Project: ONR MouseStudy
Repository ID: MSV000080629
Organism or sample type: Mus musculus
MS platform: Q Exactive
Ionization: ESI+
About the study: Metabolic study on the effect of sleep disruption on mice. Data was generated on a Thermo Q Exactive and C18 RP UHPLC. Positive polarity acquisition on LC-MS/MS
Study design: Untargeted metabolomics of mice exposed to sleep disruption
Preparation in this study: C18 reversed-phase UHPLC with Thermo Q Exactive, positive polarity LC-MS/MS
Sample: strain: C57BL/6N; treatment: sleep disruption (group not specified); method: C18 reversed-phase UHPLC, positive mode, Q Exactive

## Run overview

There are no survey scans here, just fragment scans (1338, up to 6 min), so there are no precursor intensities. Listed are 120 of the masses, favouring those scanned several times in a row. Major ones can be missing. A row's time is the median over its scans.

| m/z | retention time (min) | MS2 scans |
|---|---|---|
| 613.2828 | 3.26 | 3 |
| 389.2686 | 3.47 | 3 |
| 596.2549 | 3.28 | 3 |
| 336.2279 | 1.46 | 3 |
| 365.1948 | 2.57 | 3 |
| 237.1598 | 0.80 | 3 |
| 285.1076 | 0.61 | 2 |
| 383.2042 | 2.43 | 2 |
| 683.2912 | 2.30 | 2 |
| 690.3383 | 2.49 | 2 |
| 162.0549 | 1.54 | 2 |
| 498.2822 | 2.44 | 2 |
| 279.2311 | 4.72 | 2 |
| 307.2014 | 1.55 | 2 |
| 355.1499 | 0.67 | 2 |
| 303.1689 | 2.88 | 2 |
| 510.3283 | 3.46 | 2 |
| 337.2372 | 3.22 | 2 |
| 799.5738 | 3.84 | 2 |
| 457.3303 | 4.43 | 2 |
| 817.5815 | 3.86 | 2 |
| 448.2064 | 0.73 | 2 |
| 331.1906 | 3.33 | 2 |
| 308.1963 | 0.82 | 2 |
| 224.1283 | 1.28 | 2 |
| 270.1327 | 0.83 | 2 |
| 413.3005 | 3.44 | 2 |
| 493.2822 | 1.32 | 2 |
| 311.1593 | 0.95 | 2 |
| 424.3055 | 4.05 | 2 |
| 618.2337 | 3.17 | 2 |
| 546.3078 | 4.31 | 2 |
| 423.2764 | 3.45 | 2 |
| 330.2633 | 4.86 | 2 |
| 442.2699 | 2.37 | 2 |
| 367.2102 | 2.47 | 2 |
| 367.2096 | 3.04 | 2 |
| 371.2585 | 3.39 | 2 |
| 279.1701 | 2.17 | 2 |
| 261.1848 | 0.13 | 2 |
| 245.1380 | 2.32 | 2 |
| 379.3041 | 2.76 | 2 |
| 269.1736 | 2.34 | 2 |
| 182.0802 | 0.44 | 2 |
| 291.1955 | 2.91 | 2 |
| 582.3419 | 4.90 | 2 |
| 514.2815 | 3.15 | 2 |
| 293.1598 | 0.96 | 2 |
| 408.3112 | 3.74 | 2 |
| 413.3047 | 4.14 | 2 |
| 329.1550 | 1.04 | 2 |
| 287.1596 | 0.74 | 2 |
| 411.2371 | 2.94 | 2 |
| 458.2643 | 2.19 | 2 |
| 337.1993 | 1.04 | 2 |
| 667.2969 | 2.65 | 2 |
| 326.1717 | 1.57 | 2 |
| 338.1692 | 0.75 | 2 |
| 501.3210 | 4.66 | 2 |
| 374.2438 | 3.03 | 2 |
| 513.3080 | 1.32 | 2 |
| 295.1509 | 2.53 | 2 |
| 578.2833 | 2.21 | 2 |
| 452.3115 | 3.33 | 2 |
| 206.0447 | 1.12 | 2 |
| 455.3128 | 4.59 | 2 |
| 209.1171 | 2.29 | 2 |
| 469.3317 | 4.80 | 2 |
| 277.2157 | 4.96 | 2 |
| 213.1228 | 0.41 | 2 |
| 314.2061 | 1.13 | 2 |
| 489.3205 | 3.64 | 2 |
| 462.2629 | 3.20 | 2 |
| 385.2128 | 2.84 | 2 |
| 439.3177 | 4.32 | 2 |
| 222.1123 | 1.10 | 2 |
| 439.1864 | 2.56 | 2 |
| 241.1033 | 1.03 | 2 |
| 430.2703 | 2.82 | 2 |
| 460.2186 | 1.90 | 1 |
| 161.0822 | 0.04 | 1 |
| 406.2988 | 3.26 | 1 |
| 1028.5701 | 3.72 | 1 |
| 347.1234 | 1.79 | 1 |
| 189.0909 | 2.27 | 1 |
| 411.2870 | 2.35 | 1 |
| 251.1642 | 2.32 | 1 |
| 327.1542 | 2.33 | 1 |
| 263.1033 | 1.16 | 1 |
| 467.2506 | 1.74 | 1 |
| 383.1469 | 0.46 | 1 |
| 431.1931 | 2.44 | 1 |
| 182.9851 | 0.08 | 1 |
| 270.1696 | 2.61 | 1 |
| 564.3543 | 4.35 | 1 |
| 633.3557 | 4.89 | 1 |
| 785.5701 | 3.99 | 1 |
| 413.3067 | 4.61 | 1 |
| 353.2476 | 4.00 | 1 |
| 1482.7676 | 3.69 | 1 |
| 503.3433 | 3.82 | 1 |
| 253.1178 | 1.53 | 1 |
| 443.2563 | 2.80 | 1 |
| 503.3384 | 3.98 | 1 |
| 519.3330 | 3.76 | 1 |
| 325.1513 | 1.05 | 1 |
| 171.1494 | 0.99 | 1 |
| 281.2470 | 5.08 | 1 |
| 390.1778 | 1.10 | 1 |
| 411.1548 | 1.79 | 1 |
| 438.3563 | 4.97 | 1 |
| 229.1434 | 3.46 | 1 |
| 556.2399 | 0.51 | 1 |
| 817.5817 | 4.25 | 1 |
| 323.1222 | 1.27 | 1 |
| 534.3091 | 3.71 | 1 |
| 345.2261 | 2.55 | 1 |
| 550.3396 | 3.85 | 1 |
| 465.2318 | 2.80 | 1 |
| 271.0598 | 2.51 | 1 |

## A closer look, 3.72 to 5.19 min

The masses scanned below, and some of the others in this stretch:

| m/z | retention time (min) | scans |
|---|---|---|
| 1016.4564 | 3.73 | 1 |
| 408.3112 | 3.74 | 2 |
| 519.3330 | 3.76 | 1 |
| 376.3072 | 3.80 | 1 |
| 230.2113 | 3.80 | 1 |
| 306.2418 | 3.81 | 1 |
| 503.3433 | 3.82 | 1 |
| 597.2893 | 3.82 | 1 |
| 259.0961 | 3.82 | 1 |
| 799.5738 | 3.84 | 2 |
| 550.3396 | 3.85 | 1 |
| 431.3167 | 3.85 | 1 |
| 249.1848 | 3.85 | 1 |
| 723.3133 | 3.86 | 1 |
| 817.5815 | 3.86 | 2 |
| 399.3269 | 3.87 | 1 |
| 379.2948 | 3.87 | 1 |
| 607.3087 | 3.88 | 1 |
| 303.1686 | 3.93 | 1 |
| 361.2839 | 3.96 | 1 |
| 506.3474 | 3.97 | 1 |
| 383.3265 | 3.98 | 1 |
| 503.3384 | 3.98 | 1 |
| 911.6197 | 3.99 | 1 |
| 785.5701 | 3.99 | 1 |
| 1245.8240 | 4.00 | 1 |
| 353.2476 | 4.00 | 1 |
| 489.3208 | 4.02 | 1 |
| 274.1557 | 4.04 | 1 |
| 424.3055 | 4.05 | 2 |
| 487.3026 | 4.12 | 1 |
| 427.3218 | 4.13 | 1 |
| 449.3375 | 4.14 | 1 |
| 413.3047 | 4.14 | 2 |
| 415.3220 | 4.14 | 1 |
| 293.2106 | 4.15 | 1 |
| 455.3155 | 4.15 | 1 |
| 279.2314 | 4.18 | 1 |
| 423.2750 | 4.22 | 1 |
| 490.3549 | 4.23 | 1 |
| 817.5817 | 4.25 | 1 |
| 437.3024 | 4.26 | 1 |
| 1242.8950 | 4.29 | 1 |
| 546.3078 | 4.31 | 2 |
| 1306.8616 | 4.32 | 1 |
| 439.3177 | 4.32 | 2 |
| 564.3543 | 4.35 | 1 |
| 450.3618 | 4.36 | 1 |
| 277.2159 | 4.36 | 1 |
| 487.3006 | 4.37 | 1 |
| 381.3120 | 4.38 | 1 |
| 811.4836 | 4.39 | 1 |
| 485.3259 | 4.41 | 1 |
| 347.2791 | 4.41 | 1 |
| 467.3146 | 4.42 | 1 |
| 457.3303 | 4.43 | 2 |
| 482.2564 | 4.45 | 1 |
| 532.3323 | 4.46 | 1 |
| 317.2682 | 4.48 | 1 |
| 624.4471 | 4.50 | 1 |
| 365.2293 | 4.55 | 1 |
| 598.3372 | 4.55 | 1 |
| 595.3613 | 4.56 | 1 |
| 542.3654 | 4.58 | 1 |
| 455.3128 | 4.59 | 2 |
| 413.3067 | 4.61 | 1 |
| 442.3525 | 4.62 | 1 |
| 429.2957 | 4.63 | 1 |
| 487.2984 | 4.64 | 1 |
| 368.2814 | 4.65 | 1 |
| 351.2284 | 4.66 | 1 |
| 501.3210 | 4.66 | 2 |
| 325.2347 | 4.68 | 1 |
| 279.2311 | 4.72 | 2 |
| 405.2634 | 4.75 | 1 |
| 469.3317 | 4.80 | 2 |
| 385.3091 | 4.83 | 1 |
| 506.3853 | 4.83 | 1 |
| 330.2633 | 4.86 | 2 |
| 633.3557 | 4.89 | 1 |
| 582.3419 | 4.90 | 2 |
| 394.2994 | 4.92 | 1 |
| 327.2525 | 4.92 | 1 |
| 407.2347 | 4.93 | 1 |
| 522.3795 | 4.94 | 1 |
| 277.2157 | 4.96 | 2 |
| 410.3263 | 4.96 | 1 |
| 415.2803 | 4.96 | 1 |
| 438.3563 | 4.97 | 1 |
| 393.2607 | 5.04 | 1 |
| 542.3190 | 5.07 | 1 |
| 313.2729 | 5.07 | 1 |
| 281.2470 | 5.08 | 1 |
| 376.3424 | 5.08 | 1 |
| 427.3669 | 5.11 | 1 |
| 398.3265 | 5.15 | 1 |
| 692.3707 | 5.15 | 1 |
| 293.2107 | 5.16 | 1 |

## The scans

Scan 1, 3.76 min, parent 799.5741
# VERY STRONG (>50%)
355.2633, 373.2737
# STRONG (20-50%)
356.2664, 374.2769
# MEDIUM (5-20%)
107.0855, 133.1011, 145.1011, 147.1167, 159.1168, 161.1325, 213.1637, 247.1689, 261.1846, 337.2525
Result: Best ion formula, uncertain: C48H79O9+. Another ion of the same compound would help confirm this.
Peak formulas, by exact mass:
107.0855 = C8H11+
145.1011 = C11H13+
147.1167 = C11H15+
159.1168 = C12H15+
161.1325 = C12H17+
213.1637 = C16H21+
247.1689 = C16H23O2+
261.1846 = C17H25O2+
337.2525 = C24H33O+
355.2633 = C24H35O2+
373.2737 = C24H37O3+

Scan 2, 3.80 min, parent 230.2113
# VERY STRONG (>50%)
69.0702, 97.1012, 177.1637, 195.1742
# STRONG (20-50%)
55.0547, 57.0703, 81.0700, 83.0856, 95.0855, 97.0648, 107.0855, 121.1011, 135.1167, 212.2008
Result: Composition C13H28NO2+; not identified further. Likely class: Fatty Acyls.
Peak formulas, by exact mass:
55.0547 = C4H7+ (C9H21NO2 lost)
57.0703 = C4H9+ (C9H19NO2 lost)
69.0702 = C5H9+ (C8H19NO2 lost)
81.0700 = C6H9+
83.0856 = C6H11+ (C7H17NO2 lost)
95.0855 = C7H11+
97.0648 = C6H9O+
97.1012 = C7H13+ (C6H15NO2 lost)
107.0855 = C8H11+
135.1167 = C10H15+
177.1637 = C13H21+ (2 H2O + NH3 lost)
195.1742 = C13H23O+ (H2O + NH3 lost)
212.2008 = C13H26NO+ (H2O lost)

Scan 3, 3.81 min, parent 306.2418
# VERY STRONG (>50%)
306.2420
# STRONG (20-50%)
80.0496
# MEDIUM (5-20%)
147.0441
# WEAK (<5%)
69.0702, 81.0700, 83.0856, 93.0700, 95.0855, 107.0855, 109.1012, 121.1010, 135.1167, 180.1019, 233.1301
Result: Composition C19H32NO2+; not identified further.
Peak formulas, by exact mass:
69.0702 = C5H9+
80.0496 = C5H6N+
81.0700 = C6H9+
83.0856 = C6H11+
93.0700 = C7H9+
95.0855 = C7H11+
107.0855 = C8H11+ (C11H21NO2 lost)
109.1012 = C8H13+ (C11H19NO2 lost)
135.1167 = C10H15+ (C9H17NO2 lost)
147.0441 = C9H7O2+
180.1019 = C10H14NO2+ (C9H18 lost)
306.2420 = C19H32NO2+ (precursor)

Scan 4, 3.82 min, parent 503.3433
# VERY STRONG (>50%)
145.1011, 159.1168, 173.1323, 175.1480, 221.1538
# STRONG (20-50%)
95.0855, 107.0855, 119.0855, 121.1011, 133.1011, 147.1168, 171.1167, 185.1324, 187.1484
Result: Low-mass fragments fit 173.1323 C13H17+, 171.1167 C13H15+, 159.1168 C12H15+, 147.1168 C11H15+, 145.1011 C11H13+, 119.0855 C9H11+, 107.0855 C8H11+, 95.0855 C7H11+.

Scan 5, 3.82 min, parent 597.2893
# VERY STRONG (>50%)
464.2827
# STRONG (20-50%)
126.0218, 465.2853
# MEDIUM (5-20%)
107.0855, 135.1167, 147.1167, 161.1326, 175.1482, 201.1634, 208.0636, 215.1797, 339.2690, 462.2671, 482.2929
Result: Likely Taurochenodeoxycholic acid 3-sulfate, CC(CCC(=O)NCCS(=O)(=O)O)C1CCC2C3C(O)CC4CC(OS(=O)(=O)O)CCC4(C)C3CCC12C or a close isomer (C26H45NO9S2, [M+NH4]+). Likely class: Steroids and steroid derivatives.
Peak formulas, by exact mass:
107.0855 = C8H11+
126.0218 = C2H8NO3S+
135.1167 = C10H15+
147.1167 = C11H15+
161.1326 = C12H17+
175.1482 = C13H19+
201.1634 = C15H21+
208.0636 = C7H14NO4S+
215.1797 = C16H23+
339.2690 = C24H35O+
462.2671 = C22H40NO9+ (C4H9NS2 lost)
464.2827 = C22H42NO9+ (C4H7NS2 lost)
Chance of each structure for C26H45NO9S2 [M+NH4]+:
Taurochenodeoxycholic acid 3-sulfate, CC(CCC(=O)NCCS(=O)(=O)O)C1CCC2C3C(O)CC4CC(OS(=O)(=O)O)CCC4(C)C3CCC12C, p=0.38
Taurochenodeoxycholic acid 7-sulfate, CC(CCC(=O)NCCS(=O)(=O)O)C1CCC2C3C(OS(=O)(=O)O)CC4CC(O)CCC4(C)C3CCC12C, p=0.12
taurodeoxycholic acid 3-sulfate, CC(CCC(=O)NCCS(=O)(=O)O)C1CCC2C3CCC4CC(OS(=O)(=O)O)CCC4(C)C3CC(O)C12C, p=0.09
other, p=0.41

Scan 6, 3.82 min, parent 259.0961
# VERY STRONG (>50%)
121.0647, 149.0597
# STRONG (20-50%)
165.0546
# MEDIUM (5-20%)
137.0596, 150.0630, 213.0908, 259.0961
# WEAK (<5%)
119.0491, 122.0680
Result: Composition C15H15O4+; not identified further. Likely class: Stilbenes.
Peak formulas, by exact mass:
119.0491 = C8H7O+ (C7H8O3 lost)
121.0647 = C8H9O+ (C7H6O3 lost)
137.0596 = C8H9O2+ (C7H6O2 lost)
149.0597 = C9H9O2+ (C6H6O2 lost)
165.0546 = C9H9O3+ (C6H6O lost)
213.0908 = C14H13O2+ (CH2O2 lost)
259.0961 = C15H15O4+ (precursor)

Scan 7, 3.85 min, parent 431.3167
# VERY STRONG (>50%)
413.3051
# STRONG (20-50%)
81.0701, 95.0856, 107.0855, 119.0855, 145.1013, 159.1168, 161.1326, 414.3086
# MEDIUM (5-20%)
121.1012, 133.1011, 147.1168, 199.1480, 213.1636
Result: Composition C27H43O4+; not identified further. Likely class: Steroids and steroid derivatives.
Peak formulas, by exact mass:
81.0701 = C6H9+
95.0856 = C7H11+
107.0855 = C8H11+
119.0855 = C9H11+
145.1013 = C11H13+
147.1168 = C11H15+
159.1168 = C12H15+
161.1326 = C12H17+
199.1480 = C15H19+
213.1636 = C16H21+
413.3051 = C27H41O3+ (H2O lost)

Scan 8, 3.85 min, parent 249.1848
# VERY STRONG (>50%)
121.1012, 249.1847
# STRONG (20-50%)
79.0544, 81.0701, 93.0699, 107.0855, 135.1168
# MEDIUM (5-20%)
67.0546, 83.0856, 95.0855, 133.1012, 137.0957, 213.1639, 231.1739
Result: Composition C16H25O2+; not identified further.
Peak formulas, by exact mass:
67.0546 = C5H7+ (C11H18O2 lost)
79.0544 = C6H7+ (C10H18O2 lost)
81.0701 = C6H9+ (C10H16O2 lost)
83.0856 = C6H11+ (C10H14O2 lost)
93.0699 = C7H9+ (C9H16O2 lost)
95.0855 = C7H11+ (C9H14O2 lost)
107.0855 = C8H11+ (C8H14O2 lost)
135.1168 = C10H15+ (C6H10O2 lost)
137.0957 = C9H13O+ (C7H12O lost)
213.1639 = C16H21+ (2 H2O lost)
231.1739 = C16H23O+ (H2O lost)
249.1847 = C16H25O2+ (precursor)

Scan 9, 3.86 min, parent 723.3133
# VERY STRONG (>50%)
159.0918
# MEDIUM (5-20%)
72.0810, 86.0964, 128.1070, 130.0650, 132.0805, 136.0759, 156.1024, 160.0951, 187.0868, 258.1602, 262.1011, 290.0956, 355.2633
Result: Best ion formula, uncertain: C39H43N6O8+.
Peak formulas, by exact mass:
72.0810 = C4H10N+
86.0964 = C5H12N+
128.1070 = C7H14NO+
130.0650 = C9H8N+
132.0805 = C9H10N+
136.0759 = C8H10NO+
156.1024 = C8H14NO2+
159.0918 = C10H11N2+
187.0868 = C11H11N2O+
258.1602 = C15H20N3O+
290.0956 = C22H12N+
355.2633 = C24H35O2+

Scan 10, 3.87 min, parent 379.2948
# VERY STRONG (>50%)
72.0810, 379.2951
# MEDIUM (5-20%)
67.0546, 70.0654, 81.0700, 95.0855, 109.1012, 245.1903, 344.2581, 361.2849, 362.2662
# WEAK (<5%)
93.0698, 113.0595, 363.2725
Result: Ion C22H39N2O3+, likely [M+H]+ of C22H38N2O3; structure open.
Peak formulas, by exact mass:
67.0546 = C5H7+
70.0654 = C4H8N+
72.0810 = C4H10N+
81.0700 = C6H9+
93.0698 = C7H9+
95.0855 = C7H11+
109.1012 = C8H13+
113.0595 = C6H9O2+
245.1903 = C17H25O+ (C5H14N2O2 lost)
344.2581 = C22H34NO2+ (H2O + NH3 lost)
361.2849 = C22H37N2O2+ (H2O lost)
379.2951 = C22H39N2O3+ (precursor)

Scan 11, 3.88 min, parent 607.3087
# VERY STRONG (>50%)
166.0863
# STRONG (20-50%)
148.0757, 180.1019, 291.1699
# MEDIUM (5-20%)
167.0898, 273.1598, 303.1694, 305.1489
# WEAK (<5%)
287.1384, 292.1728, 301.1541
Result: Composition C33H43N4O7+; not identified further. Likely class: Tetrapyrroles and derivatives.
Peak formulas, by exact mass:
148.0757 = C9H10NO+
166.0863 = C9H12NO2+
180.1019 = C10H14NO2+
273.1598 = C16H21N2O2+
287.1384 = C16H19N2O3+
291.1699 = C16H23N2O3+
301.1541 = C17H21N2O3+
303.1694 = C17H23N2O3+
305.1489 = C16H21N2O4+

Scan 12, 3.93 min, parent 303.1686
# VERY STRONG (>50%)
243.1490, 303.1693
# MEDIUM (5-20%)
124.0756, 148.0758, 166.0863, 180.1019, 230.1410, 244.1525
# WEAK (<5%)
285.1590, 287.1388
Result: Composition C17H23N2O3+; not identified further. Likely class: Tetrapyrroles and derivatives. May be an in-source fragment.
Peak formulas, by exact mass:
124.0756 = C7H10NO+ (C10H13NO2 lost)
148.0758 = C9H10NO+ (C8H13NO2 lost)
166.0863 = C9H12NO2+ (C8H11NO lost)
180.1019 = C10H14NO2+ (C7H9NO lost)
243.1490 = C15H19N2O+ (C2H4O2 lost)
285.1590 = C17H21N2O2+ (H2O lost)
287.1388 = C16H19N2O3+ (CH4 lost)
303.1693 = C17H23N2O3+ (precursor)

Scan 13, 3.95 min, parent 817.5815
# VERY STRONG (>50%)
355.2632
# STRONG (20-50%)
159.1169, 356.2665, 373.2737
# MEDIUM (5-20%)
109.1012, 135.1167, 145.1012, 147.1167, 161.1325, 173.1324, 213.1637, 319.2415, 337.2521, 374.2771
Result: Composition C48H81O10+; not identified further. Likely class: Steroids and steroid derivatives.
Peak formulas, by exact mass:
109.1012 = C8H13+
135.1167 = C10H15+
145.1012 = C11H13+
147.1167 = C11H15+
159.1169 = C12H15+
161.1325 = C12H17+
173.1324 = C13H17+
213.1637 = C16H21+
319.2415 = C24H31+
337.2521 = C24H33O+
355.2632 = C24H35O2+
373.2737 = C24H37O3+

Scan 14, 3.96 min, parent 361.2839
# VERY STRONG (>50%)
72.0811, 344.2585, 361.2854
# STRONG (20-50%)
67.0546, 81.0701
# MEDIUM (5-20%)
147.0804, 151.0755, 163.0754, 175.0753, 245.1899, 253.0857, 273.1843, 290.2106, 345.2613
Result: Elutes with scan 10, and the two masses fit one molecule, C22H38N2O3, as [M+H]+ there and [M+H-H2O]+ here. So this ion is probably C22H37N2O2+.
Peak formulas, by exact mass:
67.0546 = C5H7+
72.0811 = C4H10N+
81.0701 = C6H9+
147.0804 = C10H11O+
151.0755 = C9H11O2+
163.0754 = C10H11O2+ (C12H26N2 lost)
175.0753 = C11H11O2+ (C11H26N2 lost)
245.1899 = C17H25O+ (C5H12N2O lost)
273.1843 = C18H25O2+ (C4H12N2 lost)
290.2106 = C18H28NO2+ (C4H9N lost)
344.2585 = C22H34NO2+ (NH3 lost)
361.2854 = C22H37N2O2+ (precursor)

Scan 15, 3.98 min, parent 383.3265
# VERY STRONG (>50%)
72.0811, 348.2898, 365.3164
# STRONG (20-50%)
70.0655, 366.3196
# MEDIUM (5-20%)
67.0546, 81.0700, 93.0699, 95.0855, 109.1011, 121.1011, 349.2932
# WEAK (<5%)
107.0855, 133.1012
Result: Ion C22H43N2O3+, likely [M+H]+ of C22H42N2O3; structure open.
Peak formulas, by exact mass:
67.0546 = C5H7+
70.0655 = C4H8N+
72.0811 = C4H10N+
81.0700 = C6H9+
93.0699 = C7H9+
95.0855 = C7H11+
107.0855 = C8H11+
109.1011 = C8H13+
348.2898 = C22H38NO2+ (H2O + NH3 lost)
365.3164 = C22H41N2O2+ (H2O lost)

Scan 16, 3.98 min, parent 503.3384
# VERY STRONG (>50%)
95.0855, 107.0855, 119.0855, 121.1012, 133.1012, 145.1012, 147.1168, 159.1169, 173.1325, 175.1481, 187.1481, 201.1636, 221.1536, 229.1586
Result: Tentative: ilexgeninA (C30H46O6, [M+H]+), CC1CCC2(C(=O)O)CCC3(C)C(=CCC4C5(C)CCC(O)C(C)(C(=O)O)C5CCC43C)C2C1(C)O, or a close isomer. Belongs to Lipids and lipid-like molecules > Prenol lipids.
Peak formulas, by exact mass:
95.0855 = C7H11+
107.0855 = C8H11+
119.0855 = C9H11+
145.1012 = C11H13+
147.1168 = C11H15+
159.1169 = C12H15+
173.1325 = C13H17+
175.1481 = C13H19+
187.1481 = C14H19+
201.1636 = C15H21+
221.1536 = C14H21O2+

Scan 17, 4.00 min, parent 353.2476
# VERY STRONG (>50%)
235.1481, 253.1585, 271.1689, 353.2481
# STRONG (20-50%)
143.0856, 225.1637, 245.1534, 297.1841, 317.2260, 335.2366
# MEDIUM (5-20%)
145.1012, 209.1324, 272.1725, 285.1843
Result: Composition C24H33O2+; not identified further. Likely class: Steroids and steroid derivatives.
Peak formulas, by exact mass:
143.0856 = C11H11+
145.1012 = C11H13+
209.1324 = C16H17+ (C8H16O2 lost)
225.1637 = C17H21+ (C7H12O2 lost)
235.1481 = C18H19+ (C6H14O2 lost)
245.1534 = C16H21O2+ (C8H12 lost)
253.1585 = C18H21O+ (C6H12O lost)
271.1689 = C18H23O2+ (C6H10 lost)
285.1843 = C19H25O2+ (C5H8 lost)
297.1841 = C20H25O2+ (C4H8 lost)
317.2260 = C24H29+ (2 H2O lost)
335.2366 = C24H31O+ (H2O lost)
353.2481 = C24H33O2+ (precursor)

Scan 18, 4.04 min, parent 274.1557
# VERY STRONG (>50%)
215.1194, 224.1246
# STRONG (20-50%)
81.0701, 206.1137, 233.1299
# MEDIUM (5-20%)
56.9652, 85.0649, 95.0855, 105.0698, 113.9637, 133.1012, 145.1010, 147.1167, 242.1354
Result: Low-mass fragments fit 147.1167 C11H15+, 145.1010 C11H13+, 105.0698 C8H9+, 95.0855 C7H11+, 81.0701 C6H9+.

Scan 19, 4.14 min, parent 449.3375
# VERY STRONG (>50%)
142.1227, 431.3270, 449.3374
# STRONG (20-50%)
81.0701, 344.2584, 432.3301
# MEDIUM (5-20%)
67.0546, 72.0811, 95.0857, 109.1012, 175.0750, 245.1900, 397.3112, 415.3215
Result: Best ion formula, uncertain: C26H45N2O4+.
Peak formulas, by exact mass:
67.0546 = C5H7+
72.0811 = C4H10N+
81.0701 = C6H9+
95.0857 = C7H11+
109.1012 = C8H13+
142.1227 = C8H16NO+
175.0750 = C11H11O2+
245.1900 = C17H25O+
344.2584 = C22H34NO2+ (C4H11NO2 lost)
431.3270 = C26H43N2O3+ (H2O lost)
449.3374 = C26H45N2O4+ (precursor)

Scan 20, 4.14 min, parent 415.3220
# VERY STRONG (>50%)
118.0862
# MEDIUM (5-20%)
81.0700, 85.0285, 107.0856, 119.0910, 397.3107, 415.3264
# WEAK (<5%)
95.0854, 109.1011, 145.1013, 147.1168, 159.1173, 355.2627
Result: Composition C27H43O3+; not identified further. Much of the strong signal is not assigned to this ion.

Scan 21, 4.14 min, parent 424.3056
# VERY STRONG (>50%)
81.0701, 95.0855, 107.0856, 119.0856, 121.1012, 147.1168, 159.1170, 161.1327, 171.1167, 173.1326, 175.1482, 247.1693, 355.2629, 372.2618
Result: Composition C24H42NO5+; not identified further.
Peak formulas, by exact mass:
81.0701 = C6H9+
95.0855 = C7H11+
107.0856 = C8H11+
119.0856 = C9H11+
147.1168 = C11H15+
159.1170 = C12H15+
161.1327 = C12H17+
171.1167 = C13H15+
173.1326 = C13H17+
175.1482 = C13H19+
247.1693 = C16H23O2+ (C8H19NO3 lost)
Chance of each structure for C24H38O5 [M+NH4]+:
3-Dehydrocholic acid, CC(CCC(=O)O)C1CCC2C3C(O)CC4CC(=O)CCC4(C)C3CC(O)C12C, p=0.46
CC(CCC(=O)O)C1CCC2C3CCC4CC(O)CCC4(C)C3CC(=O)OC12C, p=0.08
CC(CCC(=O)O)C1CCC2C3CCC4CC(O)CC(=O)C4(C)C3CC(O)C12C, p=0.04
other, p=0.42

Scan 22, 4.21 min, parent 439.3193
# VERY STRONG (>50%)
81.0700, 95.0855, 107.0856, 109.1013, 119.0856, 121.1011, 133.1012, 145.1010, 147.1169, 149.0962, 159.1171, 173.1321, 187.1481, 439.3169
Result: Low-mass fragments fit 173.1321 C13H17+, 159.1171 C12H15+, 147.1169 C11H15+, 145.1010 C11H13+, 119.0856 C9H11+, 109.1013 C8H13+, 107.0856 C8H11+, 95.0855 C7H11+, 81.0700 C6H9+.

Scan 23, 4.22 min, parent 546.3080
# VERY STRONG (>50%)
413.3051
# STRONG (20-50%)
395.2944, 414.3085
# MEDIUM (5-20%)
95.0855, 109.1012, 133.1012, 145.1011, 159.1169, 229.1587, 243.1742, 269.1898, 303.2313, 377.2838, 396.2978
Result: Best ion formula, uncertain: C27H48NO8S+.

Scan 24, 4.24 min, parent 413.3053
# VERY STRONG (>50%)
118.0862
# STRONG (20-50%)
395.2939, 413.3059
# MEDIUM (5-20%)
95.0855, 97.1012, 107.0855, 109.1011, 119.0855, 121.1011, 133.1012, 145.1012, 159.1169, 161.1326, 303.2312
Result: Composition C27H41O3+; not identified further. Likely class: Steroids and steroid derivatives.
Peak formulas, by exact mass:
95.0855 = C7H11+
97.1012 = C7H13+
107.0855 = C8H11+
109.1011 = C8H13+
119.0855 = C9H11+
145.1012 = C11H13+
159.1169 = C12H15+
161.1326 = C12H17+
303.2312 = C20H31O2+ (C7H10O lost)
395.2939 = C27H39O2+ (H2O lost)
413.3059 = C27H41O3+ (precursor)
Chance of each structure for C27H40O3 [M+H]+:
Calcipotriol, C=C1C(=CC=C2CCCC3(C)C2CCC3C(C)C=CC(O)C2CC2)CC(O)CC1O, p=0.10
other, p=0.90

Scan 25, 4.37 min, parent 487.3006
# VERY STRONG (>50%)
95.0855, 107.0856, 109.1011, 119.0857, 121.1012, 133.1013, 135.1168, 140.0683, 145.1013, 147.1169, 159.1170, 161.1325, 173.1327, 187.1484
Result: Formula candidates: C24H43N2O8+ 0.21; C36H39O+ 0.09. Low-mass fragments fit 173.1327 C13H17+, 161.1325 C12H17+, 159.1170 C12H15+, 147.1169 C11H15+, 145.1013 C11H13+, 135.1168 C10H15+, 119.0857 C9H11+, 109.1011 C8H13+, 107.0856 C8H11+, 95.0855 C7H11+.

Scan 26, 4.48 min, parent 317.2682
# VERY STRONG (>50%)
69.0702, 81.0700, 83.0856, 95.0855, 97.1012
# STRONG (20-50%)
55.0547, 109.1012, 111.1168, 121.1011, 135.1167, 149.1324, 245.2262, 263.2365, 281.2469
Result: Ion C18H37O4+, likely [M+H]+ of C18H36O4; structure open. Likely class: Fatty Acyls.
Peak formulas, by exact mass:
55.0547 = C4H7+
69.0702 = C5H9+
81.0700 = C6H9+
83.0856 = C6H11+
95.0855 = C7H11+
97.1012 = C7H13+
109.1012 = C8H13+
111.1168 = C8H15+
135.1167 = C10H15+
149.1324 = C11H17+
245.2262 = C18H29+
263.2365 = C18H31O+ (3 H2O lost)
281.2469 = C18H33O2+ (2 H2O lost)

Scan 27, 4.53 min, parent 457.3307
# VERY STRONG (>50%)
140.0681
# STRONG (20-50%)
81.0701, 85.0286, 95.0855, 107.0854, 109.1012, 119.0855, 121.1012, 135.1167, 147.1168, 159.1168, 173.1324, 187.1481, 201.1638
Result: Composition C29H45O4+; not identified further.
Peak formulas, by exact mass:
81.0701 = C6H9+
85.0286 = C4H5O2+
95.0855 = C7H11+
107.0854 = C8H11+
109.1012 = C8H13+
119.0855 = C9H11+
135.1167 = C10H15+
147.1168 = C11H15+
159.1168 = C12H15+
173.1324 = C13H17+
187.1481 = C14H19+
201.1638 = C15H21+

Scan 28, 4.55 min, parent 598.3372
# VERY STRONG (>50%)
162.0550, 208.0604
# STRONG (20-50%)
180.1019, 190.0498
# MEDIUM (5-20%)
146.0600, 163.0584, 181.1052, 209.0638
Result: Formula candidates: C31H52NO8S+ 0.11.

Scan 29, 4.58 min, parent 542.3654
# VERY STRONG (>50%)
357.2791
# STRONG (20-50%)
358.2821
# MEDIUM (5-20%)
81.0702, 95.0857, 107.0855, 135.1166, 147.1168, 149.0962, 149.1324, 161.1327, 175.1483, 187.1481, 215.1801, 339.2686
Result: Ion C29H52NO8+, likely [M+NH4]+ of C29H48O8; structure open. Much of the strong signal is not assigned to this ion.

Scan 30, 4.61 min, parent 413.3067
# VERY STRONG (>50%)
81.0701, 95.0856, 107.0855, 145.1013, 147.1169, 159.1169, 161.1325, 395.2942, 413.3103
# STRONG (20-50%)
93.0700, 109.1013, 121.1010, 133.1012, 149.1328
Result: Formula candidates: C27H41O3+ 0.82. Assuming C27H41O3+: assigned product ions: 395.2942 C27H39O2+, 161.1325 C12H17+, 159.1169 C12H15+, 149.1328 C11H17+, 147.1169 C11H15+, 145.1013 C11H13+, 109.1013 C8H13+, 107.0855 C8H11+, 95.0856 C7H11+, 93.0700 C7H9+, 81.0701 C6H9+.

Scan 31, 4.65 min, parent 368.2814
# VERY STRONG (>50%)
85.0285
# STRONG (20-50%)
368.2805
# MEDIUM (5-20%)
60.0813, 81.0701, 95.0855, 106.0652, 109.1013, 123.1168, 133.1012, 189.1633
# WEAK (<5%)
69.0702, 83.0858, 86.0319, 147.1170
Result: Composition C21H38NO4+; not identified further. Likely class: Fatty Acyls.
Peak formulas, by exact mass:
60.0813 = C3H10N+
69.0702 = C5H9+
81.0701 = C6H9+
83.0858 = C6H11+
85.0285 = C4H5O2+
95.0855 = C7H11+
106.0652 = C7H8N+
109.1013 = C8H13+
123.1168 = C9H15+
147.1170 = C11H15+
189.1633 = C14H21+ (C7H17NO4 lost)
368.2805 = C21H38NO4+ (precursor)

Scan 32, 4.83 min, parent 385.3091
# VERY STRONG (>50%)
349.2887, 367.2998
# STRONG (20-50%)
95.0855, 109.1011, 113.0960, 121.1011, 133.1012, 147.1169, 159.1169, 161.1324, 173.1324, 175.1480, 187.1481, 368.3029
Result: Composition C26H41O2+; not identified further. Likely class: Steroids and steroid derivatives.
Peak formulas, by exact mass:
95.0855 = C7H11+
109.1011 = C8H13+
113.0960 = C7H13O+
147.1169 = C11H15+
159.1169 = C12H15+
161.1324 = C12H17+
173.1324 = C13H17+
175.1480 = C13H19+
187.1481 = C14H19+ (C12H22O2 lost)
349.2887 = C26H37+ (2 H2O lost)
367.2998 = C26H39O+ (H2O lost)

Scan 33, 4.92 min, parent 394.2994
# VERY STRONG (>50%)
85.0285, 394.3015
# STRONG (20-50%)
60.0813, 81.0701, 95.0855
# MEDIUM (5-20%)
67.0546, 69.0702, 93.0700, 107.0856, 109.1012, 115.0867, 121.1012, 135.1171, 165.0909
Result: Low-mass fragments fit 135.1171 C10H15+, 115.0867 C5H11N2O+, 109.1012 C8H13+, 107.0856 C8H11+, 95.0855 C7H11+, 93.0700 C7H9+, 85.0285 C4H5O2+, 81.0701 C6H9+, 69.0702 C5H9+, 67.0546 C5H7+, 60.0813 C3H10N+. Commonly read as 85.0285 (the acylcarnitine marker), though other structures fit.

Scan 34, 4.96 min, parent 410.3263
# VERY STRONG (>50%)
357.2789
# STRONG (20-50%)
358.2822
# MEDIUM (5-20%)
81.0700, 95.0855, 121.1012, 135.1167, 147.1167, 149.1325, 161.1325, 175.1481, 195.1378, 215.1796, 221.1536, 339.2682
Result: Neutral formula C24H40O4 ([M+NH4]+); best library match Deoxycholic acid, SMILES CC(CCC(=O)O)C1CCC2C3CCC4CC(O)CCC4(C)C3CC(O)C12C. Could also be ChenoDeoxyCholic acid (CC(CCC(=O)O)C1CCC2C3C(O)CC4CC(O)CCC4(C)C3CCC12C). Class: Steroids and steroid derivatives.
Peak formulas, by exact mass:
81.0700 = C6H9+
95.0855 = C7H11+
135.1167 = C10H15+
147.1167 = C11H15+
149.1325 = C11H17+
161.1325 = C12H17+
175.1481 = C13H19+
195.1378 = C12H19O2+
215.1796 = C16H23+
221.1536 = C14H21O2+ (C10H23NO2 lost)
339.2682 = C24H35O+
357.2789 = C24H37O2+ (2 H2O + NH3 lost)

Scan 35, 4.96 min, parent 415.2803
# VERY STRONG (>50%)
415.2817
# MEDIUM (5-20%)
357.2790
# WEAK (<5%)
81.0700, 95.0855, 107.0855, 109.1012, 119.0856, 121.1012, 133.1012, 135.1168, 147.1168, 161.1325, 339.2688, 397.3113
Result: Comes out with scan 34, and together they fit one molecule, C24H40O4, as [M+NH4]+ there and [M+Na]+ here. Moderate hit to Deoxycholic acid, CC(CCC(=O)O)C1CCC2C3CCC4CC(O)CCC4(C)C3CC(O)C12C; C24H40O4 as [M+Na]+. The formula is firmer than the structure. Could also be CC(CCC(=O)O)C1CCC2C3CCC4C(O)C(O)CCC4(C)C3CCC12C. (Lipids and lipid-like molecules / Steroids and steroid derivatives).
Peak formulas, by exact mass:
95.0855 = C7H11+
107.0855 = C8H11+
109.1012 = C8H13+
119.0856 = C9H11+
135.1168 = C10H15+
147.1168 = C11H15+
161.1325 = C12H17+
339.2688 = C24H35O+
357.2790 = C24H37O2+
415.2817 = C24H40NaO4+ (precursor)

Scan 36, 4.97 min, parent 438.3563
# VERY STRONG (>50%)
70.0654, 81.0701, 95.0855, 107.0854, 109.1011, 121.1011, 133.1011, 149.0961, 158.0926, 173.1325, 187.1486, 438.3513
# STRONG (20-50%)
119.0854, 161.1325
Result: Formula candidates: C26H48NO4+ 0.73. Assuming C26H48NO4+: fragments: 187.1486 C14H19+, 173.1325 C13H17+, 161.1325 C12H17+, 149.0961 C10H13O+, 119.0854 C9H11+, 109.1011 C8H13+, 107.0854 C8H11+, 95.0855 C7H11+, 81.0701 C6H9+, 70.0654 C4H8N+.

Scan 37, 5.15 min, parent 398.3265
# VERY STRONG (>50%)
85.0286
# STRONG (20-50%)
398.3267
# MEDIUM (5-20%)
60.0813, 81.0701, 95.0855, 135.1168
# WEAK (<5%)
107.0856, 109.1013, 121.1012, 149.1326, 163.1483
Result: acylcarnitine; CAR 16:1; C23H43NO4; [M+H]+. The chain is known only by its carbons and double bonds.
Peak formulas, by exact mass:
60.0813 = C3H10N+
81.0701 = C6H9+
85.0286 = C4H5O2+
95.0855 = C7H11+
107.0856 = C8H11+
109.1013 = C8H13+
135.1168 = C10H15+
149.1326 = C11H17+
163.1483 = C12H19+
398.3267 = C23H44NO4+ (precursor)

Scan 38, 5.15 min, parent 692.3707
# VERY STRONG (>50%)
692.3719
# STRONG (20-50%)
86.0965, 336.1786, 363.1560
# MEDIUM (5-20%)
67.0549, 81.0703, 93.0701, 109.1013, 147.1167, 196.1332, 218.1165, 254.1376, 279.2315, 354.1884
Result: Ion C33H55N3NaO11+, likely [M+Na]+ of C33H55N3O11; structure open. Likely class: Peptidomimetics.
Peak formulas, by exact mass:
67.0549 = C5H7+
81.0703 = C6H9+
86.0965 = C5H12N+
93.0701 = C7H9+
109.1013 = C8H13+
147.1167 = C11H15+
196.1332 = C11H18NO2+
279.2315 = C18H31O2+
692.3719 = C33H55N3NaO11+ (precursor)
Chance of each structure for C33H55N3O11 [M+Na]+:
CC(C)C1OC(=O)C(C(C)C)N(C)C(=O)C(C(C)C)OC(=O)C(C(C)C(=O)O)N(C)C(=O)C(C(C)C)OC(=O)C(C(C)C)N(C)C1=O (in silico), p=0.13
CC(C)C1OC(=O)C(C(C)C)N(C)C(=O)C(C(C)C)OC(=O)C(C(C)C)N(C)C(=O)C(C(C)C(=O)O)OC(=O)C(C(C)C)N(C)C1=O (in silico), p=0.07
other, p=0.80

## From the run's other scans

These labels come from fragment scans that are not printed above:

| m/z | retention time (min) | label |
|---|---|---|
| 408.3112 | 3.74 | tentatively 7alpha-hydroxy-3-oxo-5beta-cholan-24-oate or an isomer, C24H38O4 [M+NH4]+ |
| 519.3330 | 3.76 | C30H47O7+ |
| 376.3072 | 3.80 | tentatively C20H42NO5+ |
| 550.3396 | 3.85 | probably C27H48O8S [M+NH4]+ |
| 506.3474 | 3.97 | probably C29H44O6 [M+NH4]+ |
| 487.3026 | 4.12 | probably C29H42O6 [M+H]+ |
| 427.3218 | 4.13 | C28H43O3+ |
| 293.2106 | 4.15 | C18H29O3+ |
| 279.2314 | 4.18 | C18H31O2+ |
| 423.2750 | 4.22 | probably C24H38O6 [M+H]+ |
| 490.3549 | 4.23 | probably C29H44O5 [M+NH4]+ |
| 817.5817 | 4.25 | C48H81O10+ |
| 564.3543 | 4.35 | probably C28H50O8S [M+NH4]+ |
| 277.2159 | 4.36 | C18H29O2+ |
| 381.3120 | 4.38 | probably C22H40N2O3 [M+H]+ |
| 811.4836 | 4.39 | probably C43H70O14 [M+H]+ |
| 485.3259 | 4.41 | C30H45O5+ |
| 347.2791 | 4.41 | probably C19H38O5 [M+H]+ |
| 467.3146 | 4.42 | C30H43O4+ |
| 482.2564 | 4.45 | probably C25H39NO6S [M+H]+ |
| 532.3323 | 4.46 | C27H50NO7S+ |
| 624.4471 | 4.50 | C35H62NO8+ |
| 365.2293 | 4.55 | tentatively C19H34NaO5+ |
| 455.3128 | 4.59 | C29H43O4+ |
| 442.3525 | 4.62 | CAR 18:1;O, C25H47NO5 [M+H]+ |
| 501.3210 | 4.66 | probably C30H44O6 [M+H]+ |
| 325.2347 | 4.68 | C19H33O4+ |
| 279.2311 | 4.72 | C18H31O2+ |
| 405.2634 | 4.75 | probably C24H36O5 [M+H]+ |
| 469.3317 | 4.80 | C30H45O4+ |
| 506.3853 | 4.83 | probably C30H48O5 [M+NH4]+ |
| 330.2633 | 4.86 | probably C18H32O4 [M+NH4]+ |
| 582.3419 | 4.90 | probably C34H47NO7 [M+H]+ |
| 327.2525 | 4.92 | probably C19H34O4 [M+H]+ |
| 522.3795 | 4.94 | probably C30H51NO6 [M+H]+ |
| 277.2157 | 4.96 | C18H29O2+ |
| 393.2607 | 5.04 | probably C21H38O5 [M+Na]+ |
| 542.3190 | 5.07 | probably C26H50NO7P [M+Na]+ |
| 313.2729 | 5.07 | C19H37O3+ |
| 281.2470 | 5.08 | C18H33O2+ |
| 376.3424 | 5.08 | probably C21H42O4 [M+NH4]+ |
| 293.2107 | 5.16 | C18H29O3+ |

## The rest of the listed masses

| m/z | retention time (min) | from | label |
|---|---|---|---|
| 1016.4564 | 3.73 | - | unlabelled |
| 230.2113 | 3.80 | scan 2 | C13H28NO2+ |
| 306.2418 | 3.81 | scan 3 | C19H32NO2+ |
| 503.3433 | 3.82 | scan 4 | unlabelled |
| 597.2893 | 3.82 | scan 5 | likely Taurochenodeoxycholic acid 3-sulfate or an isomer, C26H45NO9S2 [M+NH4]+ |
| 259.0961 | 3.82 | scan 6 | C15H15O4+ |
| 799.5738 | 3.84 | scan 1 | tentatively C48H79O9+ |
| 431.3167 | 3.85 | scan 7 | C27H43O4+ |
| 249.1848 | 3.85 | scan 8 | C16H25O2+ |
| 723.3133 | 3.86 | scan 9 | tentatively C39H43N6O8+ |
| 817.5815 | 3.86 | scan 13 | C48H81O10+ |
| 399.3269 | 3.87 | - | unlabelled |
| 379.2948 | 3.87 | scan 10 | probably C22H38N2O3 [M+H]+ |
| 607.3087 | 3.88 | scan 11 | C33H43N4O7+ |
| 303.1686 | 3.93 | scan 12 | C17H23N2O3+ |
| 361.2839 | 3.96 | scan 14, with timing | probably [M+H-H2O]+ of the molecule that gives 379.2948 (C22H38N2O3) |
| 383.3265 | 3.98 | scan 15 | probably C22H42N2O3 [M+H]+ |
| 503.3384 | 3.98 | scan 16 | tentatively ilexgeninA or an isomer, C30H46O6 [M+H]+ |
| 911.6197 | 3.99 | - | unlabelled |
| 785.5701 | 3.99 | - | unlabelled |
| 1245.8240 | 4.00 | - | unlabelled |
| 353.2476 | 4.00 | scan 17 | C24H33O2+ |
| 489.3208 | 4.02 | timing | probably [M+H]+ of the molecule that gives 506.3474 (C29H44O6) |
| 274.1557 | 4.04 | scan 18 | unlabelled |
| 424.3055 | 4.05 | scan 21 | C24H42NO5+ |
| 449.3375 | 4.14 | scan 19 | tentatively C26H45N2O4+ |
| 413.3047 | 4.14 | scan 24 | C27H41O3+ |
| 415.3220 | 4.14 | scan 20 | probably C27H43O3+ (the spectrum may be mixed) |
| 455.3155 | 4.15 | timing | probably [M+H-H2O]+ of the molecule that gives 490.3549 (C29H44O5) |
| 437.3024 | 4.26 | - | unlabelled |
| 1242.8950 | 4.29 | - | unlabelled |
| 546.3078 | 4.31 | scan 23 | tentatively C27H48NO8S+ |
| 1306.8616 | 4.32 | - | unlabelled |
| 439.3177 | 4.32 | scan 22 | unlabelled |
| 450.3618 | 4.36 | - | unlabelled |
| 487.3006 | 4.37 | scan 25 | unlabelled |
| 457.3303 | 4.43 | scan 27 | C29H45O4+ |
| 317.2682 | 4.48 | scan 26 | probably C18H36O4 [M+H]+ |
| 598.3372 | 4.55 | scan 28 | unlabelled |
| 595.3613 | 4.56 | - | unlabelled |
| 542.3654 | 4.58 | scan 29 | probably C29H48O8 [M+NH4]+ (the spectrum may be mixed) |
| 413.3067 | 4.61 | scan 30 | unlabelled |
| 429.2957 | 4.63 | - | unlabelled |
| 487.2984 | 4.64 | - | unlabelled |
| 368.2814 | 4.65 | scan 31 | C21H38NO4+ |
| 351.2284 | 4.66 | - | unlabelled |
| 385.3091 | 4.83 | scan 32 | C26H41O2+ |
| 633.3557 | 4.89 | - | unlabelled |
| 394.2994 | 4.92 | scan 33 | unlabelled |
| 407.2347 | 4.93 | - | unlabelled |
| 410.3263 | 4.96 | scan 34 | putatively Deoxycholic acid or an isomer, C24H40O4 [M+NH4]+ |
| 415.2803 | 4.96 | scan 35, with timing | probably [M+Na]+ of the molecule that gives 410.3263 (putatively Deoxycholic acid or an isomer) |
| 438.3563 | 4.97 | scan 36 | unlabelled |
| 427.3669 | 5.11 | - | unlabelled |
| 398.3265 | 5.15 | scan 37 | CAR 16:1, C23H43NO4 [M+H]+ |
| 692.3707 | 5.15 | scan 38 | probably C33H55N3O11 [M+Na]+ |

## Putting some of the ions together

- At 3.87 min, 2 masses probably come from one molecule, C22H38N2O3: 379.2948 [M+H]+ and 361.2839 [M+H-H2O]+.
- At 3.97 min, 2 masses probably come from one molecule, C29H44O6: 506.3474 [M+NH4]+ and 489.3208 [M+H]+.
- At 4.23 min, 2 masses probably come from one molecule, C29H44O5: 490.3549 [M+NH4]+ and 455.3155 [M+H-H2O]+.
- At 4.96 min, 2 masses probably come from one molecule, putatively Deoxycholic acid or an isomer (C24H40O4): 410.3263 [M+NH4]+ and 415.2803 [M+Na]+.